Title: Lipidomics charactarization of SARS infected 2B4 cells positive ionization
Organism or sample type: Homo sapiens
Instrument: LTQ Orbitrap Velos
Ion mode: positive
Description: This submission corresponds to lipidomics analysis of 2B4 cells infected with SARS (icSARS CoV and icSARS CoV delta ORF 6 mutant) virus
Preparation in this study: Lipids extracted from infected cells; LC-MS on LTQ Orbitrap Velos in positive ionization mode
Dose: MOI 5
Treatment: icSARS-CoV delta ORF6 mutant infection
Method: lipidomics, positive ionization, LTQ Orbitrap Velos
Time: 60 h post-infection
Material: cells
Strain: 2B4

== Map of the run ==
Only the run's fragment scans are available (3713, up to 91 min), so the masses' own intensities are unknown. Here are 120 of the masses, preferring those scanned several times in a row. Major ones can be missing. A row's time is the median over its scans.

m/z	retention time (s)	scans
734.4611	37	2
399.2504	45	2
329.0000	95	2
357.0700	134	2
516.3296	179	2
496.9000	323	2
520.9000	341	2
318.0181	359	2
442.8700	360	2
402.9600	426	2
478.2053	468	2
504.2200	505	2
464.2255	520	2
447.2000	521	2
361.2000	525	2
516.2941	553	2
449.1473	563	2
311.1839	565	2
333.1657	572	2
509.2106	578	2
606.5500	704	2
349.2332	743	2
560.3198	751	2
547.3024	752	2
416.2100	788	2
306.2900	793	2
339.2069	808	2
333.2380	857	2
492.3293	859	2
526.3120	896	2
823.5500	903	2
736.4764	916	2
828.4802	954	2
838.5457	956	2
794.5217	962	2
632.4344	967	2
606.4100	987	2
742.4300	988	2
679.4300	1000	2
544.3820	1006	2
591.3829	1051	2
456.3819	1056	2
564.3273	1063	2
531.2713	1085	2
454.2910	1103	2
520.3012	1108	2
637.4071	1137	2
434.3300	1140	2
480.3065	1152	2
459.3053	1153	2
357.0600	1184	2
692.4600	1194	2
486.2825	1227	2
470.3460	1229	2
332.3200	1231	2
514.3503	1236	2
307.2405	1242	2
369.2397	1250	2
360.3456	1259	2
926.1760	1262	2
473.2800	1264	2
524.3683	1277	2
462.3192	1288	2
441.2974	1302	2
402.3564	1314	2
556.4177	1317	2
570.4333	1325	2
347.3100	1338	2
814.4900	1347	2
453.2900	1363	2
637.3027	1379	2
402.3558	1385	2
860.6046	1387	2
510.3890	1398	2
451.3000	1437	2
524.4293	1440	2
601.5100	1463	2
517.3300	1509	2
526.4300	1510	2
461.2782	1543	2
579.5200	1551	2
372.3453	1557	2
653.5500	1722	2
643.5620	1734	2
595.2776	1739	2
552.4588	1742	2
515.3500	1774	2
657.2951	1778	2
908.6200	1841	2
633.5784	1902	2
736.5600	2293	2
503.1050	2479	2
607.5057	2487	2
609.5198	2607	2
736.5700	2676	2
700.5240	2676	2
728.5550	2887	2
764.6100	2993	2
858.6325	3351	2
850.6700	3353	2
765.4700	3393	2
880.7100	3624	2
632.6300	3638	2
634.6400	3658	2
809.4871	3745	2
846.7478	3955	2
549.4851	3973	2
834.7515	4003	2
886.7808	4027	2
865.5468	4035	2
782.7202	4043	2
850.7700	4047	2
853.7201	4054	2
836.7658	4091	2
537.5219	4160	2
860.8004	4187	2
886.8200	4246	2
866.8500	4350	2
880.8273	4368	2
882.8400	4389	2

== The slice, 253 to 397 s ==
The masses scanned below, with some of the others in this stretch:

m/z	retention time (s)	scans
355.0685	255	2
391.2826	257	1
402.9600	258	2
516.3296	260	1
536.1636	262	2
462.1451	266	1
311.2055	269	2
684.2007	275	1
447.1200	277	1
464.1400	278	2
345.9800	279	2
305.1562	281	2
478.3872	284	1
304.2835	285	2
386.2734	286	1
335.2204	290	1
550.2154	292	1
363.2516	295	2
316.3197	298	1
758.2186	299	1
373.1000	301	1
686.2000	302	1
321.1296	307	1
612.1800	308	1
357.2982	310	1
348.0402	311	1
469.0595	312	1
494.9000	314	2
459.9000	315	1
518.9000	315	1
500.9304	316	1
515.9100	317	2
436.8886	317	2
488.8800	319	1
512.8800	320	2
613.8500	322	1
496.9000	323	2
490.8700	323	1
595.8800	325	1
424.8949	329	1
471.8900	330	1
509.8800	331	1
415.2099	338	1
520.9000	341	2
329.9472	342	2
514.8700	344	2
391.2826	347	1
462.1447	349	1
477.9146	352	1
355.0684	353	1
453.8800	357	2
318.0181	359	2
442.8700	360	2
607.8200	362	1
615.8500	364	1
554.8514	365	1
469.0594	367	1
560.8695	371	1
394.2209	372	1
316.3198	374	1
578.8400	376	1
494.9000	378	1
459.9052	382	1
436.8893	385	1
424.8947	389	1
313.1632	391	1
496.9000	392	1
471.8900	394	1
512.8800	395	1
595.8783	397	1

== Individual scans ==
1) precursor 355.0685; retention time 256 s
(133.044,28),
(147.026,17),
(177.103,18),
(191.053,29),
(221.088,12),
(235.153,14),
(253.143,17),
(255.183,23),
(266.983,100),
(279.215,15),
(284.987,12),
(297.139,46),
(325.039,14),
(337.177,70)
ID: Reads as siloxane background ion. This scan alone may not settle the call. Estimated probability 0.93.

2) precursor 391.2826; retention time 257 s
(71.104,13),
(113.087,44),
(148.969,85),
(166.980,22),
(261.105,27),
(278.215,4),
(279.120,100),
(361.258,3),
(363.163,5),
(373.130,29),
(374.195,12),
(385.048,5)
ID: Best ion formula, uncertain: C24H39O4+. This scan alone may not settle the call. Much of the strong signal is not assigned to this ion.

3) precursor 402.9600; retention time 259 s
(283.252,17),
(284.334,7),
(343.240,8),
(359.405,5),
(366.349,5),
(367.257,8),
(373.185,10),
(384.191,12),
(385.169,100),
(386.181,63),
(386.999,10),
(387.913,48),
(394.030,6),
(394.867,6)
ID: Reads as inorganic or metal-containing ion. This scan alone may not settle the call. Estimated probability 0.78.

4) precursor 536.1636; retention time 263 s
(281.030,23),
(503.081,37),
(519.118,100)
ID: Reads as siloxane background ion. This scan alone may not settle the call. Estimated probability 0.93.

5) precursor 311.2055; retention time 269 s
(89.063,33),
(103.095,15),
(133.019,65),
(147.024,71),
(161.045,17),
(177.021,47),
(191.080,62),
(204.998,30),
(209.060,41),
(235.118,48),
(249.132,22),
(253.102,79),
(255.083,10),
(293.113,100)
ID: Best ion formula, uncertain: C14H31O7+. This scan alone may not settle the call. Much of the strong signal is not assigned to this ion.

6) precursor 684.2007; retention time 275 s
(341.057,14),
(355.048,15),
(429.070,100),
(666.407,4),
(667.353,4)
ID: Reads as siloxane background ion. This scan alone may not settle the call. Estimated probability 0.93.

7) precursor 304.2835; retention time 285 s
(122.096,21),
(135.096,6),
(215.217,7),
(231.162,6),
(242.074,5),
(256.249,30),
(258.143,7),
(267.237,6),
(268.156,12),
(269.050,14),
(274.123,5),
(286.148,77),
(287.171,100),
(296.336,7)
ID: The ion is C17H38NO3+. This scan alone may not settle the call. Much of the strong signal is not assigned to this ion.

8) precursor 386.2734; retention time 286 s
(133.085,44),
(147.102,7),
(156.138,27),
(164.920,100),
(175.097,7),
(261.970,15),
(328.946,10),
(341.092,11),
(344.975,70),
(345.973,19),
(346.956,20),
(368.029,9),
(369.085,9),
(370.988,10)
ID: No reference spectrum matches. No formula scored well. By mass alone: 156.138 C9H18NO+, 147.102 C7H15O3+, 133.085 C6H13O3+.

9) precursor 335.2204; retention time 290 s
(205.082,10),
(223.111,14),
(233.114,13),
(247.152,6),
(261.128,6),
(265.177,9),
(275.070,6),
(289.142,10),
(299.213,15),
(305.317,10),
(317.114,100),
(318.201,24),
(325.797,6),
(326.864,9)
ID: Best ion formula, uncertain: C20H31O4+. This scan alone may not settle the call. Much of the strong signal is not assigned to this ion.

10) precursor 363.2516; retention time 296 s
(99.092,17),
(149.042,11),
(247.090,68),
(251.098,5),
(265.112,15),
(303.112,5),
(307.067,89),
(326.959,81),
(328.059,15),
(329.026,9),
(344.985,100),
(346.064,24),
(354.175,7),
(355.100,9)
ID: Best ion formula, uncertain: C22H35O4+. This scan alone may not settle the call. Much of the strong signal is not assigned to this ion.

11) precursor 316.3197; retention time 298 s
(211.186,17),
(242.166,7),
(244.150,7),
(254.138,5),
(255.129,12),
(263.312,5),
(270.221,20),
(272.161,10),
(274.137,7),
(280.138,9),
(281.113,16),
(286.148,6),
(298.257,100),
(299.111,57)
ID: Best ion formula, uncertain: C19H42NO2+. Much of the strong signal is not assigned to this ion.

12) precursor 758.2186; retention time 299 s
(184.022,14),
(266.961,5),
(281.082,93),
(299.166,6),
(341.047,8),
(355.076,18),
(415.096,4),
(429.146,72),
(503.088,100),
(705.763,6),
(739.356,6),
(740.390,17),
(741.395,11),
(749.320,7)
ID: Reads as siloxane background ion. This scan alone may not settle the call. Estimated probability 0.93.

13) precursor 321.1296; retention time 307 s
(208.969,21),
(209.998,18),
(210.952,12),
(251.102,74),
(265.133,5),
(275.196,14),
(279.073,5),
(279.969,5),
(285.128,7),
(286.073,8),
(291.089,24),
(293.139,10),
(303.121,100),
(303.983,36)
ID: Best ion formula, uncertain: C15H22NaO6+. This scan alone may not settle the call.

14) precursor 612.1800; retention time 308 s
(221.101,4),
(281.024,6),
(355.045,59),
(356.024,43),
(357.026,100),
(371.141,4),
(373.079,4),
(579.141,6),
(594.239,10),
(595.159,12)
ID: Reads as siloxane background ion. This scan alone may not settle the call. Estimated probability 0.87.

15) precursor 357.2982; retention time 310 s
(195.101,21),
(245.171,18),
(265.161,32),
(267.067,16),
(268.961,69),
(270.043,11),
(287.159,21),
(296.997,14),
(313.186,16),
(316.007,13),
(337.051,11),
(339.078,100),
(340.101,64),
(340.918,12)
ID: Best ion formula, uncertain: C21H41O4+. Much of the strong signal is not assigned to this ion.

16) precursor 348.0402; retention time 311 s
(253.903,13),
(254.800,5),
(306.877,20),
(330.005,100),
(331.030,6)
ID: Reads as inorganic or metal-containing ion. This scan alone may not settle the call. Estimated probability 0.78.

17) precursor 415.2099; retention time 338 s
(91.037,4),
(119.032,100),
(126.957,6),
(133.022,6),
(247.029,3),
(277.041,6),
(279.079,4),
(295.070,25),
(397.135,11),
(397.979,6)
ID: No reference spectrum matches. Ranked ion formulas (unconfirmed): C15H36N4O5PS+ 0.56. The first would be C15H35N4O5PS as [M+H]+.

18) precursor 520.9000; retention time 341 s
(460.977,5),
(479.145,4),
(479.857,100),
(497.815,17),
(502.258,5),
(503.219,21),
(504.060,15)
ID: Reads as inorganic or metal-containing ion. This scan alone may not settle the call. Estimated probability 0.78.

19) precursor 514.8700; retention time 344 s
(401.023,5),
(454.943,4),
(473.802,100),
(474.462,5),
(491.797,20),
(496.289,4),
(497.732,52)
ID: Reads as inorganic or metal-containing ion. This scan alone may not settle the call. Estimated probability 0.78.

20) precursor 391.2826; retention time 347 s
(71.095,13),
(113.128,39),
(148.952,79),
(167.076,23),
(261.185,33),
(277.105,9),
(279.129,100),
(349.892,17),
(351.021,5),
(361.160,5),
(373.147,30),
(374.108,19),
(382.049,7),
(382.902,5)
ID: Best ion formula, uncertain: C24H39O4+. Much of the strong signal is not assigned to this ion.

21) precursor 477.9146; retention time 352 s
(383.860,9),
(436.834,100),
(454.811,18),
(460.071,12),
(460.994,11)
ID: Reads as inorganic or metal-containing ion. This scan alone may not settle the call. Estimated probability 0.78.

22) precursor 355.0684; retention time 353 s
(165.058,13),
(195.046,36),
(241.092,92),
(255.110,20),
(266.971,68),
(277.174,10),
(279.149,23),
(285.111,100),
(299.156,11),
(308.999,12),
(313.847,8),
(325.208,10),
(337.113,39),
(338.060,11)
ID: Reads as siloxane background ion. This scan alone may not settle the call. Estimated probability 0.93.

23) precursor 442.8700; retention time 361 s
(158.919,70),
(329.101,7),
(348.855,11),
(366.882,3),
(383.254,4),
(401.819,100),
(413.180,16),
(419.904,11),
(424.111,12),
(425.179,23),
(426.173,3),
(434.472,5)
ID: Reads as inorganic or metal-containing ion. This scan alone may not settle the call. Estimated probability 0.78.

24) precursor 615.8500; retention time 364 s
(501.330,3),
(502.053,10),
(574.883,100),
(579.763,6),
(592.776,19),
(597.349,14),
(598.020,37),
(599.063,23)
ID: Reads as inorganic or metal-containing ion. This scan alone may not settle the call. Estimated probability 0.78.

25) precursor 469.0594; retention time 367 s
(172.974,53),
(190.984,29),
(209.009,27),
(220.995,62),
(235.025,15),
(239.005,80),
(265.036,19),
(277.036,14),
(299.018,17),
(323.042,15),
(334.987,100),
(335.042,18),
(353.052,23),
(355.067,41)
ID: Reads as metal adduct ion. Estimated probability 0.51.

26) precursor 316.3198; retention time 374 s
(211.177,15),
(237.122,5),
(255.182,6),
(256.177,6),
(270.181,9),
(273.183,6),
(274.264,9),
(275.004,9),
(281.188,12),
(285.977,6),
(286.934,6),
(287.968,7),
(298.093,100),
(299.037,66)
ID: Best ion formula, uncertain: C19H42NO2+. Much of the strong signal is not assigned to this ion.

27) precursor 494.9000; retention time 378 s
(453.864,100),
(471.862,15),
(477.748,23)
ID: Reads as inorganic or metal-containing ion. This scan alone may not settle the call. Estimated probability 0.78.

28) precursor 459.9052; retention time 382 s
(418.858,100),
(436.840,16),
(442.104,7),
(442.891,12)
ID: Reads as inorganic or metal-containing ion. This scan alone may not settle the call. Estimated probability 0.78.

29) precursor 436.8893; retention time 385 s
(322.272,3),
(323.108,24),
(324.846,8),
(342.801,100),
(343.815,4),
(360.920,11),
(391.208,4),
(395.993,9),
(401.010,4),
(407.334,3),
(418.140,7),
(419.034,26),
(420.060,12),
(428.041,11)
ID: Reads as inorganic or metal-containing ion. This scan alone may not settle the call. Estimated probability 0.76.

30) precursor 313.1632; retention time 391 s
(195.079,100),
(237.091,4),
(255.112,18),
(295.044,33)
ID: Best ion formula, uncertain: C16H25O6+. This scan alone may not settle the call. Estimated probability 0.76.
Annotated peaks:
- 195.079 C14H11O+

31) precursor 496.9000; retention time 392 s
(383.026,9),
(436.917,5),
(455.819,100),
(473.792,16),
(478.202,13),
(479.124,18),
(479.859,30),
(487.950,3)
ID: Reads as inorganic or metal-containing ion. This scan alone may not settle the call. Estimated probability 0.77.

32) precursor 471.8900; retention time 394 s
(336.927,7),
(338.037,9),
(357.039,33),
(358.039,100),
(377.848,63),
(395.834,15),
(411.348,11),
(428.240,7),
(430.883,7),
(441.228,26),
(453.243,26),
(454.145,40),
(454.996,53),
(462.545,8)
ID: Reads as inorganic or metal-containing ion. This scan alone may not settle the call. Estimated probability 0.77.

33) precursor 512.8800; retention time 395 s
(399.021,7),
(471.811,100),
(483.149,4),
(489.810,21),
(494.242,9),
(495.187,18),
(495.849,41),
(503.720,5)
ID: Reads as inorganic or metal-containing ion. This scan alone may not settle the call. Estimated probability 0.78.

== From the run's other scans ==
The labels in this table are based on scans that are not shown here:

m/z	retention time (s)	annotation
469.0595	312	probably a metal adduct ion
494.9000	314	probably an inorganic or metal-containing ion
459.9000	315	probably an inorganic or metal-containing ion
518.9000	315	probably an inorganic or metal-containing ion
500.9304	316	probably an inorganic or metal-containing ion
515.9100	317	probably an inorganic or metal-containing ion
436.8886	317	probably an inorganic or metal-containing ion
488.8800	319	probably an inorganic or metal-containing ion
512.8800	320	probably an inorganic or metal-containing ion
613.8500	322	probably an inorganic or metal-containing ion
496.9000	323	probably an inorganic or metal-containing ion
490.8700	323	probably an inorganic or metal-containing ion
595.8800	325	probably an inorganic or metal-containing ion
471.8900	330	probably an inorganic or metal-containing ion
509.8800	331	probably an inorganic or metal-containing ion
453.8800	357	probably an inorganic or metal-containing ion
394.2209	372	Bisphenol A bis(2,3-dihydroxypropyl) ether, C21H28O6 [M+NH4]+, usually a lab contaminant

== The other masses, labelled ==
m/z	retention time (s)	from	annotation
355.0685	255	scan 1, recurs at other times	probably a siloxane background ion (perhaps background, or a peak's tail)
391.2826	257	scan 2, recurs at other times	tentatively C24H39O4+ (the spectrum may be mixed) (perhaps background, or a peak's tail)
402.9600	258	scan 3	probably an inorganic or metal-containing ion
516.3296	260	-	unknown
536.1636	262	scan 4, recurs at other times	probably a siloxane background ion (perhaps background, or a peak's tail)
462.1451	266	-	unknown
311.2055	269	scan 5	tentatively C14H31O7+ (the spectrum may be mixed)
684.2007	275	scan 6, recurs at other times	probably a siloxane background ion (perhaps background, or a peak's tail)
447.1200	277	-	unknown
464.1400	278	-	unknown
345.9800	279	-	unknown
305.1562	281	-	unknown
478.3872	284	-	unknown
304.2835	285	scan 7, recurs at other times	probably C17H38NO3+ (the spectrum may be mixed) (perhaps background, or a peak's tail)
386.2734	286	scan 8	unknown
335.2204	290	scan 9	tentatively C20H31O4+ (the spectrum may be mixed)
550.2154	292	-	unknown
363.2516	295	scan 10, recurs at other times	tentatively C22H35O4+ (the spectrum may be mixed) (perhaps background, or a peak's tail)
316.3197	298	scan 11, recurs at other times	tentatively C19H42NO2+ (the spectrum may be mixed) (perhaps background, or a peak's tail)
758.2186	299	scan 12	probably a siloxane background ion
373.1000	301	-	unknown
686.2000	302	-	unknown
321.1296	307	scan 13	tentatively C15H22NaO6+
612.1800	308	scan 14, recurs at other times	probably a siloxane background ion (perhaps background, or a peak's tail)
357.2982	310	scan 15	tentatively C21H41O4+ (the spectrum may be mixed)
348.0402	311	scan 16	probably an inorganic or metal-containing ion
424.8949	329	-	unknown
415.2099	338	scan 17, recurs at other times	unknown (perhaps background, or a peak's tail)
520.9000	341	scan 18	probably an inorganic or metal-containing ion
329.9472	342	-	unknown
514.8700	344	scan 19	probably an inorganic or metal-containing ion
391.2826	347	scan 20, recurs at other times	tentatively C24H39O4+ (the spectrum may be mixed) (perhaps background, or a peak's tail)
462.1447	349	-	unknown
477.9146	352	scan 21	probably an inorganic or metal-containing ion
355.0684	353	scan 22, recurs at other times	probably a siloxane background ion (perhaps background, or a peak's tail)
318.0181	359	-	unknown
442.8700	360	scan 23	probably an inorganic or metal-containing ion
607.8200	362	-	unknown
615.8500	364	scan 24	probably an inorganic or metal-containing ion
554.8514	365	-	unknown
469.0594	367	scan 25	probably a metal adduct ion
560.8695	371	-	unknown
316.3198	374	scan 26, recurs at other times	tentatively C19H42NO2+ (the spectrum may be mixed) (perhaps background, or a peak's tail)
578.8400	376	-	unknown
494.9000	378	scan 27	probably an inorganic or metal-containing ion
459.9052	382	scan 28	probably an inorganic or metal-containing ion
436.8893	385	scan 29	probably an inorganic or metal-containing ion
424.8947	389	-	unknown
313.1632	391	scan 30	tentatively C16H25O6+
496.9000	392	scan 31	probably an inorganic or metal-containing ion
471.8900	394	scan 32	probably an inorganic or metal-containing ion
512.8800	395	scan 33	probably an inorganic or metal-containing ion
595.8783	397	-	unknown